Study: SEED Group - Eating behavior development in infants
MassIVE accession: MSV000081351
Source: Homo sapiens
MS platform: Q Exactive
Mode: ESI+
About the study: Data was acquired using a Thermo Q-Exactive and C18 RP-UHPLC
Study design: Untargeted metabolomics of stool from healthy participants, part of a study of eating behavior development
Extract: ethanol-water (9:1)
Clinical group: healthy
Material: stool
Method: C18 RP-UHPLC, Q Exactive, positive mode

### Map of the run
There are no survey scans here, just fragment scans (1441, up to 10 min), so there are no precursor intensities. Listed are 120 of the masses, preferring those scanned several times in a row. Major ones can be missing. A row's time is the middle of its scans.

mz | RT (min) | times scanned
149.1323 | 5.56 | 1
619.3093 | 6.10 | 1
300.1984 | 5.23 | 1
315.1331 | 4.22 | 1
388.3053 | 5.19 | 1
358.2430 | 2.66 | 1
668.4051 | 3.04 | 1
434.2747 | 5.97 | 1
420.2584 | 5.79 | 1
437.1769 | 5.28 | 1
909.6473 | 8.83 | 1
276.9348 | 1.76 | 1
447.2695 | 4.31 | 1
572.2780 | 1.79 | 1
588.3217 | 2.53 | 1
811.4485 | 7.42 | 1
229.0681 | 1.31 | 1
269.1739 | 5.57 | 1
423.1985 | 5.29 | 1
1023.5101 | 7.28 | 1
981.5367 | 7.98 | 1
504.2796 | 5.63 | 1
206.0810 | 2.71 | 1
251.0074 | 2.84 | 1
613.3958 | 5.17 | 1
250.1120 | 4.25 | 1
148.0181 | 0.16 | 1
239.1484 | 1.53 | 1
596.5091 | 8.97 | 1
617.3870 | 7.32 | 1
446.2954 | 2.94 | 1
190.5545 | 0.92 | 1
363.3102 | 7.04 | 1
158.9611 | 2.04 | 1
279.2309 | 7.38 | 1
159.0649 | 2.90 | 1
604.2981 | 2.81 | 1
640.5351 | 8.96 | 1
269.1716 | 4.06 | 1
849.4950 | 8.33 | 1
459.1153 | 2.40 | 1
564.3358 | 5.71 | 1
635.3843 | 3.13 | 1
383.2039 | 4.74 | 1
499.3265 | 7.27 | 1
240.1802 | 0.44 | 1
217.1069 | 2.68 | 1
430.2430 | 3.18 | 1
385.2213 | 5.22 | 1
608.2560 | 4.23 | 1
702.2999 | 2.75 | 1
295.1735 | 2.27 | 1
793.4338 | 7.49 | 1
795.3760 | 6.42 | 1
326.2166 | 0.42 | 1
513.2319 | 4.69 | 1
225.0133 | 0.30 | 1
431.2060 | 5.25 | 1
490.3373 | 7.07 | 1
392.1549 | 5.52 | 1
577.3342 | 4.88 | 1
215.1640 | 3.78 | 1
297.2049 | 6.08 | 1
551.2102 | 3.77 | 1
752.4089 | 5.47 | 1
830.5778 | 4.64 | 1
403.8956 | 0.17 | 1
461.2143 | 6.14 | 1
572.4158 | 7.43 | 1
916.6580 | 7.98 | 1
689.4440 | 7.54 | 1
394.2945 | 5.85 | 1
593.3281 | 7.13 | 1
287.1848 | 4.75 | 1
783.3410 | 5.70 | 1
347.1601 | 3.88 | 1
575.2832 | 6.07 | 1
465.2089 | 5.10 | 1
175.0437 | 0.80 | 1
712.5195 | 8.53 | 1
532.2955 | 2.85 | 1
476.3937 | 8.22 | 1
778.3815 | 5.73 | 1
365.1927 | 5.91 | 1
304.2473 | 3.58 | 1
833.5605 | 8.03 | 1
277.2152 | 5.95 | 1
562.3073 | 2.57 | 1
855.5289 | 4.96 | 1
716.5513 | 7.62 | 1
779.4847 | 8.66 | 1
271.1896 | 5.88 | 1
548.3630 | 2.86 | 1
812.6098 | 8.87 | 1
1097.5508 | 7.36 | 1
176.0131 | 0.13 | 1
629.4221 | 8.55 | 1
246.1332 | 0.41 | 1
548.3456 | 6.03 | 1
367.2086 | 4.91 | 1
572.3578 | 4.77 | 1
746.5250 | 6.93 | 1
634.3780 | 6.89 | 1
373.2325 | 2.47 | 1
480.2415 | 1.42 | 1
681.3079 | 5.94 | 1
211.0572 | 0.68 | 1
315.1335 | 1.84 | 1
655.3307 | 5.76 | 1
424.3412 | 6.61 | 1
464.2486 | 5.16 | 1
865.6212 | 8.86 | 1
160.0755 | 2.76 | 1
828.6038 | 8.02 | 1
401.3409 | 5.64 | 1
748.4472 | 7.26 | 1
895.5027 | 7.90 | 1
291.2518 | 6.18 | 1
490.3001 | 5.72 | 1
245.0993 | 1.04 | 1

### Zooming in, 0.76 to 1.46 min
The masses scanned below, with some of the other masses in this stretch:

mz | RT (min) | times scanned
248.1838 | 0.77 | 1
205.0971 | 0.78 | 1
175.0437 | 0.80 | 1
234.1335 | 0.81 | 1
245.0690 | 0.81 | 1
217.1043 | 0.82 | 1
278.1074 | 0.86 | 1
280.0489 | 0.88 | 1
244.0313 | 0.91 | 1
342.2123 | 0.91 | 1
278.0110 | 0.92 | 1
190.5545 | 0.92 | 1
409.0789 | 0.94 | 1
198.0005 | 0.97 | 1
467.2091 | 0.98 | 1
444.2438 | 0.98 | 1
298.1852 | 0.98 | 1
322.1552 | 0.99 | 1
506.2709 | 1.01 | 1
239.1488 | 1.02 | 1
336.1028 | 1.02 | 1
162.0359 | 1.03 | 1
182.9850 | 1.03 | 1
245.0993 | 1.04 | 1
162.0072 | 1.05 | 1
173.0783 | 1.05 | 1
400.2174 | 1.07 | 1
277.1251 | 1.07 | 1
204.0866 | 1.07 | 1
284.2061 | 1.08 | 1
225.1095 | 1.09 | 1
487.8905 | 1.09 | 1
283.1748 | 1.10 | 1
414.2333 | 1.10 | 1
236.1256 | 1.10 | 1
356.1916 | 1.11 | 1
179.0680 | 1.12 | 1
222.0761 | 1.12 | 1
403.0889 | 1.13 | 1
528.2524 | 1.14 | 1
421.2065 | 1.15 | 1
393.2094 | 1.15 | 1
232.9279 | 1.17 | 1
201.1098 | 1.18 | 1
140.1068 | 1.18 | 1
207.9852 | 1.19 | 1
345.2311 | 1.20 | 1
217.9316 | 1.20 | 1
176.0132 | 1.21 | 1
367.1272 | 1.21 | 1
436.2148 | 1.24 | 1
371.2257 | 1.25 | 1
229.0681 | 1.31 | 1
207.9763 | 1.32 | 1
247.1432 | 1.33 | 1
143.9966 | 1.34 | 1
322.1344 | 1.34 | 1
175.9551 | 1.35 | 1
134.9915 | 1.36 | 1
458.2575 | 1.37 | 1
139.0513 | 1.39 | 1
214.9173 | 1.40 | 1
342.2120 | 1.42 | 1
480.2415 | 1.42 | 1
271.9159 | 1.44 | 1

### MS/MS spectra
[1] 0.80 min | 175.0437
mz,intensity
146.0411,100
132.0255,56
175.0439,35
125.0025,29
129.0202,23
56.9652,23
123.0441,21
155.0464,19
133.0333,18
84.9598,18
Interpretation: Neutral losses: C2H2O to 133.0333. Formula: undetermined. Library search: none.

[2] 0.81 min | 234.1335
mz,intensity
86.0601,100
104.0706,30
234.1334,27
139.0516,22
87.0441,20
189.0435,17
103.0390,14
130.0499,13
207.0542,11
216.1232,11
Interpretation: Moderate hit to Hopantenic acid, CC(C)(CO)C(O)C(=O)NCCCC(=O)O; C10H19NO5 as [M+H]+. The formula is firmer than the structure.
Assigned peaks:
  234.1334 C10H20NO5+ precursor
  216.1232 C10H18NO4+ loss of H2O
  130.0499 C5H8NO3+
  104.0706 C4H10NO2+
  87.0441 C4H7O2+
  86.0601 C4H8NO+

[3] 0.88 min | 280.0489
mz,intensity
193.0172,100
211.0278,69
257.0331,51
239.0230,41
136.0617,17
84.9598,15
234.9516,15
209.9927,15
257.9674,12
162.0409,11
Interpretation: Low-mass fragments fit 162.0409 C6H4N5O+, 136.0617 C5H6N5+. Formula: undetermined. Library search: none.

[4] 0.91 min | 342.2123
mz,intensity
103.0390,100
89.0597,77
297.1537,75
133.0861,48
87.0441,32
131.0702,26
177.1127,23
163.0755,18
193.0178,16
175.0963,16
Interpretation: Tentatively CCOC(=O)COCCOCCOCCOCCOCCO or a related isomer (C14H28O8, [M+NH4]+).
Ranked candidates for C14H28O8 [M+NH4]+:
  CCOC(=O)COCCOCCOCCOCCOCCO (0.42)
  none of these (0.58)
Assigned peaks:
  297.1537 C12H25O8+ loss of C2H7N
  177.1127 C8H17O4+
  175.0963 C8H15O4+
  163.0755 C10H11O2+
  131.0702 C6H11O3+
  103.0390 C4H7O3+
  89.0597 C4H9O2+
  87.0441 C4H7O2+

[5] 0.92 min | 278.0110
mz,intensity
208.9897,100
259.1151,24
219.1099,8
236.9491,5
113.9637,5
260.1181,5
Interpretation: Probably not a sample metabolite as such: iron adduct ion, FeC8H15N2O3Cl+.

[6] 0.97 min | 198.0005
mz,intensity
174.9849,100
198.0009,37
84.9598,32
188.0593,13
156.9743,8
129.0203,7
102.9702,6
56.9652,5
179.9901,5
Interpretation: Probably not a sample metabolite as such: calcium adduct ion, CaC5H8N3OS+.

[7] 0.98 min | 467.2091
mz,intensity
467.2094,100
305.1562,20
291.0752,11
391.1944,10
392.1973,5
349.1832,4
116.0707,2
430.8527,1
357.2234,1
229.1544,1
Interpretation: Ion C18H36NaO12+, likely [M+Na]+ of C18H36O12; structure open. This scan alone may not settle the call.
Ranked candidates for C18H36O12 [M+Na]+:
  OCCOCCOCCOCCOCCOCCOC1OC(CO)C(O)C(O)C1O (in silico) (0.11)
  none of these (0.89)
Assigned peaks:
  467.2094 C18H36NaO12+ precursor
  349.1832 C14H30NaO8+
  305.1562 C12H26NaO7+

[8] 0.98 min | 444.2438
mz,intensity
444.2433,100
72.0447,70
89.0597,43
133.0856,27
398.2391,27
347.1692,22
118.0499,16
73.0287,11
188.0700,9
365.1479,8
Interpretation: Tentative composition C18H38NO11+.
Ranked candidates for C18H37NO11 [M+H]+:
  NC(C(=O)O)C(O)COCCOCCOCCOCCOCCOCCOCCO (in silico) (0.14)
  none of these (0.86)
Assigned peaks:
  444.2433 C18H38NO11+ precursor
  398.2391 C17H36NO9+ loss of CH2O2
  347.1692 C16H27O8+
  188.0700 C11H10NO2+
  118.0499 C4H8NO3+
  89.0597 C4H9O2+
  73.0287 C3H5O2+
  72.0447 C3H6NO+

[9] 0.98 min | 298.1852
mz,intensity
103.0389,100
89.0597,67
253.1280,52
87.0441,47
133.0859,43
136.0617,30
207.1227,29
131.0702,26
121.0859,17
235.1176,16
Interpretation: Ion C12H28NO7+, likely [M+NH4]+ of C12H24O7; structure open. Likely class: Carboxylic acids and derivatives.
Ranked candidates for C12H24O7 [M+NH4]+:
  CCOC(=O)COCCOCCOCCOCCO (0.48)
  none of these (0.52)
Assigned peaks:
  253.1280 C10H21O7+ loss of C2H7N
  235.1176 C10H19O6+
  207.1227 C9H19O5+ loss of C3H9NO2
  131.0702 C6H11O3+
  121.0859 C5H13O3+
  103.0389 C4H7O3+
  89.0597 C4H9O2+
  87.0441 C4H7O2+

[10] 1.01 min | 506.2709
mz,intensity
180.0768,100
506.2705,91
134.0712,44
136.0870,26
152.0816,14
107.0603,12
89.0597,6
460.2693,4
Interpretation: Tentative composition C22H40N3O10+. This ion alone may not settle the call.
Assigned peaks:
  506.2705 C22H40N3O10+ precursor
  180.0768 C8H10N3O2+
  152.0816 C7H10N3O+
  136.0870 C7H10N3+
  134.0712 C7H8N3+
  107.0603 C6H7N2+
  89.0597 C4H9O2+

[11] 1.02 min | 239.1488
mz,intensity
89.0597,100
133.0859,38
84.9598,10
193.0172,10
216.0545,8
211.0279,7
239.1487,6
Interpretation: Composition C10H23O6+; not identified further. May be an in-source fragment.
Assigned peaks:
  239.1487 C10H23O6+ precursor
  89.0597 C4H9O2+

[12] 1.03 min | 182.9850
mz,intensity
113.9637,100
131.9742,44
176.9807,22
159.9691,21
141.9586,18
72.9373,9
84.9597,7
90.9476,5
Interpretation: Reads as inorganic or metal-containing ion.

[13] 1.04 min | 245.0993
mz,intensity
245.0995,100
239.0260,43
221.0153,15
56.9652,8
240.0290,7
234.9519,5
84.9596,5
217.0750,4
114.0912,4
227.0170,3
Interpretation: Composition C9H18NaO6+; not identified further. This ion alone may not settle the call.

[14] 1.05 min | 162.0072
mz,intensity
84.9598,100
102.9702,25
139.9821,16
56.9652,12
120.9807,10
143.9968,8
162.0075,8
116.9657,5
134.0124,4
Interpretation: Reads as metal adduct ion.

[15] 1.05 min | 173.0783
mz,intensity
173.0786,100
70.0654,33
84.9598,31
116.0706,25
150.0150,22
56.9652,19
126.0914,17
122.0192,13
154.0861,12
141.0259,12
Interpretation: Low-mass fragments fit 116.0706 C5H10NO2+, 70.0654 C4H8N+. Formula: undetermined. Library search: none.

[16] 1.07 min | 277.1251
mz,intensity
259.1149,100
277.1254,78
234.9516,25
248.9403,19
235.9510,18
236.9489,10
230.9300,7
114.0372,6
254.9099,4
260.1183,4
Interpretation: Tentative composition C10H22NaO7+. This ion alone may not settle the call.
Assigned peaks:
  277.1254 C10H22NaO7+ precursor
  259.1149 C10H20NaO6+ loss of H2O

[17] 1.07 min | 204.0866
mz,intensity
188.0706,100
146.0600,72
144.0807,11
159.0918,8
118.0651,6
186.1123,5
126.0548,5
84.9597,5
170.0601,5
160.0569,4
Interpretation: Composition C8H14NO5+; not identified further. This scan alone may not settle the call. Much of the strong signal is not assigned to this ion.

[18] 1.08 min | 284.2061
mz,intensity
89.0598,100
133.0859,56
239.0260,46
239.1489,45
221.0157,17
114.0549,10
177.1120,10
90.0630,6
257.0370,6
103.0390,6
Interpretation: [M+NH4]+ of C12H26O6; best candidate, uncertain: 3,6,9,12,15-Pentaoxaheptadecan-1-ol, CCOCCOCCOCCOCCOCCO. Likely class: Organooxygen compounds.
Ranked candidates for C12H26O6 [M+NH4]+:
  3,6,9,12,15-Pentaoxaheptadecan-1-ol, CCOCCOCCOCCOCCOCCO (0.51)
  none of these (0.49)
Assigned peaks:
  239.1489 C10H23O6+ loss of C2H7N
  103.0390 C4H7O3+
  89.0598 C4H9O2+

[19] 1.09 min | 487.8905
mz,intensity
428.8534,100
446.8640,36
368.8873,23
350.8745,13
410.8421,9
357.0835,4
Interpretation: Reads as inorganic or metal-containing ion.

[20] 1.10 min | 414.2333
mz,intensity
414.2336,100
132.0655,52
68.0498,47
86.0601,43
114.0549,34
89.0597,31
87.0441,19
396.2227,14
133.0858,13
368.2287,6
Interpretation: Tentative composition C17H36NO10+.
Assigned peaks:
  414.2336 C17H36NO10+ precursor
  396.2227 C17H34NO9+ loss of H2O
  368.2287 C16H34NO8+ loss of CH2O2
  132.0655 C5H10NO3+
  114.0549 C5H8NO2+
  89.0597 C4H9O2+
  87.0441 C4H7O2+
  86.0601 C4H8NO+
  68.0498 C4H6N+

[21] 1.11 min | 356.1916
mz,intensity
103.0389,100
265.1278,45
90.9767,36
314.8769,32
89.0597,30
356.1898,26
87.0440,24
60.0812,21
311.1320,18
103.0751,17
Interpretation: Tentative composition C14H30NO9+.
Assigned peaks:
  356.1898 C14H30NO9+ precursor
  265.1278 C11H21O7+ loss of C3H9NO2
  103.0751 C5H11O2+
  103.0389 C4H7O3+
  89.0597 C4H9O2+
  87.0440 C4H7O2+

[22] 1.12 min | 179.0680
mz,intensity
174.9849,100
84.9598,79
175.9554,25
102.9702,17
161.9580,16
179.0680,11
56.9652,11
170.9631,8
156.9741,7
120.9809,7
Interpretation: Tentative composition C8H12NaO3+. This ion alone may not settle the call. Much of the strong signal is not assigned to this ion.

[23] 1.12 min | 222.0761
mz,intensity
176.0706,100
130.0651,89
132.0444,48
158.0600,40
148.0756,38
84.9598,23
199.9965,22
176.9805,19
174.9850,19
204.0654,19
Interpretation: Ion C11H12NO4+, likely [M+H]+ of C11H11NO4; structure open.
Assigned peaks:
  204.0654 C11H10NO3+ loss of H2O
  176.0706 C10H10NO2+ loss of CH2O2
  158.0600 C10H8NO+ loss of CH2O2 + H2O
  148.0756 C9H10NO+ loss of C2H2O3
  132.0444 C8H6NO+ loss of C3H6O3
  130.0651 C9H8N+ loss of C2H4O4

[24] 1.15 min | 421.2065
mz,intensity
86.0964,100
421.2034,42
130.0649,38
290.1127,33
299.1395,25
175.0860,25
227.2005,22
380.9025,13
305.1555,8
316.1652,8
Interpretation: Low-mass fragments fit 130.0649 C9H8N+, 86.0964 C5H12N+. Formula: undetermined. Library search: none.

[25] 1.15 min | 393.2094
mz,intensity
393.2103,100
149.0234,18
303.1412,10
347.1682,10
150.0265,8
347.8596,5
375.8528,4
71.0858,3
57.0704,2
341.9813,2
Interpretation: [M+Na]+ of C16H34O9; best candidate, uncertain: Octaethylene glycol, OCCOCCOCCOCCOCCOCCOCCOCCO. This ion alone may not settle the call.
Assigned peaks:
  393.2103 C16H34NaO9+ precursor
  347.1682 C14H28NaO8+ loss of C2H6O
  303.1412 C12H24NaO7+ loss of C4H10O2
  149.0234 C8H5O3+
  71.0858 C5H11+
  57.0704 C4H9+

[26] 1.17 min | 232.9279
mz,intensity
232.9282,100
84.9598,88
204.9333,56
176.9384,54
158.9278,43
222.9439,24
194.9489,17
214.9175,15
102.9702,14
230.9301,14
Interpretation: Reads as inorganic or metal-containing ion.

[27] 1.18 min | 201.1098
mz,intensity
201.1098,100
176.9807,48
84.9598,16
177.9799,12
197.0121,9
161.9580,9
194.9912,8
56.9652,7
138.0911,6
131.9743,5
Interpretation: Tentative composition C13H14NO+. What was isolated is the M+1 isotope of that ion.

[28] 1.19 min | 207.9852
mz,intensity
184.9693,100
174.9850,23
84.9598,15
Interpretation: Reads as inorganic or metal-containing ion.

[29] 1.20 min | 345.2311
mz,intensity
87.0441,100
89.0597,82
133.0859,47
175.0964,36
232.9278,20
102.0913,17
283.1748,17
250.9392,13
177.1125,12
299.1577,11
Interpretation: [M+NH4]+ of C14H30O8, probably heptaethylene glycol, OCCOCCOCCOCCOCCOCCOCCO. What was isolated is the M+1 isotope of that ion.

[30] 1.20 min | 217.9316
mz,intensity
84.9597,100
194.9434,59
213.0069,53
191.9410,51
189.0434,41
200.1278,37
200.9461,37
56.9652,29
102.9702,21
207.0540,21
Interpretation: Reads as inorganic or metal-containing ion.

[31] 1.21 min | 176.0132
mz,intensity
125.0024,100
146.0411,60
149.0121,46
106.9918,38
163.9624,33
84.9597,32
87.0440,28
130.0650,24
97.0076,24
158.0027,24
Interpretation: Probably not a sample metabolite as such: calcium adduct ion, CaC6H6N3O+.

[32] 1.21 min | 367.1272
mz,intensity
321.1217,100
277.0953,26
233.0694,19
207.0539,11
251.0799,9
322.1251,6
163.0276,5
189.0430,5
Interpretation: Tentative composition C18H20N2NaO5+. This ion alone may not settle the call.
Assigned peaks:
  321.1217 C17H18N2NaO3+ loss of CH2O2
  277.0953 C15H14N2NaO2+ loss of C3H6O3
  251.0799 C13H12N2NaO2+
  189.0430 C11H6N2Na+

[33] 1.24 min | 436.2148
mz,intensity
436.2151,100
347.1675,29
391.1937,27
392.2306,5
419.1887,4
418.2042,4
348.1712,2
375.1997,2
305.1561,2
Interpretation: Tentative composition C17H35NNaO10+.
Assigned peaks:
  436.2151 C17H35NNaO10+ precursor
  419.1887 C17H32NaO10+ loss of NH3
  418.2042 C17H33NNaO9+ loss of H2O
  391.1937 C16H32NaO9+ loss of CH3NO
  375.1997 C16H32NaO8+ loss of CH3NO2
  347.1675 C14H28NaO8+ loss of C3H7NO2
  305.1561 C12H26NaO7+

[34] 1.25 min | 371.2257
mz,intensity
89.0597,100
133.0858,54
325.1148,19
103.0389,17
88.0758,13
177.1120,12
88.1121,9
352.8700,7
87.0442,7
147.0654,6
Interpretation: [M+H]+ of C16H34O9, probably Octaethylene glycol, OCCOCCOCCOCCOCCOCCOCCOCCO.
Ranked candidates for C16H34O9 [M+H]+:
  Octaethylene glycol, OCCOCCOCCOCCOCCOCCOCCOCCO (0.82)
  none of these (0.18)
Assigned peaks:
  177.1120 C8H17O4+ from *CCOCCOCCOCCO
  147.0654 C6H11O4+
  103.0389 C4H7O3+
  89.0597 C4H9O2+ from *CCOCCO
  87.0442 C4H7O2+

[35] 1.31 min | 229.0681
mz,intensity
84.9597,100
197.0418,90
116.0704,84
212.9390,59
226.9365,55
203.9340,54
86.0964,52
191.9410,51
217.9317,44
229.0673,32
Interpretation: Neutral losses: CH4O to 197.0418. Formula: undetermined. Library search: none.

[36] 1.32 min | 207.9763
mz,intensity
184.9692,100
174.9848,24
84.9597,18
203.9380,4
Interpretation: Reads as inorganic or metal-containing ion.

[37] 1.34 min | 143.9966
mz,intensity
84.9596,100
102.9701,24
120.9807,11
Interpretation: Reads as inorganic or metal-containing ion.

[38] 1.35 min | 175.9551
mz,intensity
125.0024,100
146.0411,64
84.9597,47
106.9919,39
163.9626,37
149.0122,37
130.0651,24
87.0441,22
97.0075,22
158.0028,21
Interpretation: Formula: undetermined. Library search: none.

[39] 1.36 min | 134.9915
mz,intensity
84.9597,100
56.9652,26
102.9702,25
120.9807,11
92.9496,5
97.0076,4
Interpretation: Reads as inorganic or metal-containing ion. This scan alone may not settle the call.

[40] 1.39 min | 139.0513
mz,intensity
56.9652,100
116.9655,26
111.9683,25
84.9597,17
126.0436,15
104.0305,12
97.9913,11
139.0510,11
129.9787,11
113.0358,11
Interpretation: Formula: undetermined. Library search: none.

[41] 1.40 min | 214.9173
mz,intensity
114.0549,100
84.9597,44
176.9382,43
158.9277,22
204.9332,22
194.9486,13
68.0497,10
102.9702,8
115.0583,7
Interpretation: Reads as inorganic or metal-containing ion.

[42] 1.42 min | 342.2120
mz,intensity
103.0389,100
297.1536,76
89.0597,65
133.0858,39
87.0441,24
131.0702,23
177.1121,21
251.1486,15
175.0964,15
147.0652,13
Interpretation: Tentatively CCOC(=O)COCCOCCOCCOCCOCCO or a related isomer (C14H28O8, [M+NH4]+).
Ranked candidates for C14H28O8 [M+NH4]+:
  CCOC(=O)COCCOCCOCCOCCOCCO (0.42)
  none of these (0.58)
Assigned peaks:
  297.1536 C12H25O8+ loss of C2H7N
  251.1486 C11H23O6+ loss of C3H9NO2
  177.1121 C8H17O4+
  175.0964 C8H15O4+
  147.0652 C6H11O4+
  131.0702 C6H11O3+
  103.0389 C4H7O3+
  89.0597 C4H9O2+
  87.0441 C4H7O2+

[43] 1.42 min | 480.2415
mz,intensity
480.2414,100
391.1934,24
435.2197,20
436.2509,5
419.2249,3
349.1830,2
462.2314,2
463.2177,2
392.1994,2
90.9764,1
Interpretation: Ion C19H39NNaO11+, likely [M+Na]+ of C19H39NO11; structure open. Likely class: Carboxylic acids and derivatives. This ion alone may not settle the call.
Assigned peaks:
  480.2414 C19H39NNaO11+ precursor
  462.2314 C19H37NNaO10+ loss of H2O
  436.2509 C18H39NNaO9+ loss of CO2
  435.2197 C18H36NaO10+ loss of CH3NO
  419.2249 C18H36NaO9+ loss of CH3NO2
  391.1934 C16H32NaO9+ loss of C3H7NO2
  349.1830 C14H30NaO8+

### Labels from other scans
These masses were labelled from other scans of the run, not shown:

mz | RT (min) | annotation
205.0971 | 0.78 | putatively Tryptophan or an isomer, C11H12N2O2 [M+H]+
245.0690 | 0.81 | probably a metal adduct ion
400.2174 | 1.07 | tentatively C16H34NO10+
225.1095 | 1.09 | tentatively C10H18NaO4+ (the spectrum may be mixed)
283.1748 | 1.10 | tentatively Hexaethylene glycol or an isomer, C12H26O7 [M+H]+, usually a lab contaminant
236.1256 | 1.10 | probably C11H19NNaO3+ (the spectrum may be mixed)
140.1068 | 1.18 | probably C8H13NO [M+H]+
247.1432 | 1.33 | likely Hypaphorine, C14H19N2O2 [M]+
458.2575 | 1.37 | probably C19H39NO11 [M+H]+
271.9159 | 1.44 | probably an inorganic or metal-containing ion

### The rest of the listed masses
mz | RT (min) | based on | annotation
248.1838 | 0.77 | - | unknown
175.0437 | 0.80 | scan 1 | unknown
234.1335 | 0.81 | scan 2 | tentatively Hopantenic acid or an isomer, C10H19NO5 [M+H]+
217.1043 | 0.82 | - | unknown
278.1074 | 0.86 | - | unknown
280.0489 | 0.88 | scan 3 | unknown
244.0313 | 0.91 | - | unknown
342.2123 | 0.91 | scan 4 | tentatively CCOC(=O)COCCOCCOCCOCCOCCO or an isomer, C14H28O8 [M+NH4]+, usually a lab contaminant
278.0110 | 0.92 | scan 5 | probably an iron adduct ion
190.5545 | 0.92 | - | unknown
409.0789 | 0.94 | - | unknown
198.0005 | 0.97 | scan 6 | probably a calcium adduct ion
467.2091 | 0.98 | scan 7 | probably C18H36O12 [M+Na]+
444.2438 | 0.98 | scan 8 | tentatively C18H38NO11+
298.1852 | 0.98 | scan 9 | probably C12H24O7 [M+NH4]+
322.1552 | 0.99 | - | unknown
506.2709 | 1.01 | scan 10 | tentatively C22H40N3O10+
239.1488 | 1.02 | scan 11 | C10H23O6+
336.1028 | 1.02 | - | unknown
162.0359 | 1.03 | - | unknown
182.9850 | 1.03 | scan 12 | probably an inorganic or metal-containing ion
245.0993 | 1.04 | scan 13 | probably C9H18NaO6+
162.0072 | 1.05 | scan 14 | probably a metal adduct ion
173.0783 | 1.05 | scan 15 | unknown
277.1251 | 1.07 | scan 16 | tentatively C10H22NaO7+
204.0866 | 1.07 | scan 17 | probably C8H14NO5+ (the spectrum may be mixed)
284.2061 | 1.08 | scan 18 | tentatively 3,6,9,12,15-Pentaoxaheptadecan-1-ol, C12H26O6 [M+NH4]+, usually a lab contaminant
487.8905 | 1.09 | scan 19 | probably an inorganic or metal-containing ion
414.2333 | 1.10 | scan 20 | tentatively C17H36NO10+
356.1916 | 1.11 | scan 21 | tentatively C14H30NO9+
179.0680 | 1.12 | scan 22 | tentatively C8H12NaO3+ (the spectrum may be mixed)
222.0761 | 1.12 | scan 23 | probably C11H11NO4 [M+H]+
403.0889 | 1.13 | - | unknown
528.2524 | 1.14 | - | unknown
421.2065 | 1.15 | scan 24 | unknown
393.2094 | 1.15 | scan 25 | tentatively Octaethylene glycol, C16H34O9 [M+Na]+, usually a lab contaminant
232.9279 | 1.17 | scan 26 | probably an inorganic or metal-containing ion
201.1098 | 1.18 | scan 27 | perhaps an isotope peak of C13H14NO+
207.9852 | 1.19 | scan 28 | probably an inorganic or metal-containing ion
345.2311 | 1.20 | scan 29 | perhaps an isotope peak of C14H34NO8+
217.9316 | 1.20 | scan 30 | probably an inorganic or metal-containing ion
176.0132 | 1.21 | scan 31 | probably a calcium adduct ion
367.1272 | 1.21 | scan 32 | tentatively C18H20N2NaO5+
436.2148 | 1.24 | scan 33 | tentatively C17H35NNaO10+
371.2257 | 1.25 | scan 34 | likely Octaethylene glycol, C16H34O9 [M+H]+, usually a lab contaminant
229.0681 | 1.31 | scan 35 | unknown
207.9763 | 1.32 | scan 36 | probably an inorganic or metal-containing ion
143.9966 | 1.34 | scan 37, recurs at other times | probably an inorganic or metal-containing ion (perhaps background, or a peak's tail)
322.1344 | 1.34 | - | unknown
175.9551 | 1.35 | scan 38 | unknown
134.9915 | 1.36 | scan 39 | probably an inorganic or metal-containing ion
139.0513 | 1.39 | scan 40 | unknown
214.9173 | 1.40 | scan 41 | probably an inorganic or metal-containing ion
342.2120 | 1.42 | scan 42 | tentatively CCOC(=O)COCCOCCOCCOCCOCCO or an isomer, C14H28O8 [M+NH4]+, usually a lab contaminant
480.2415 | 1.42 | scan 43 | probably C19H39NO11 [M+Na]+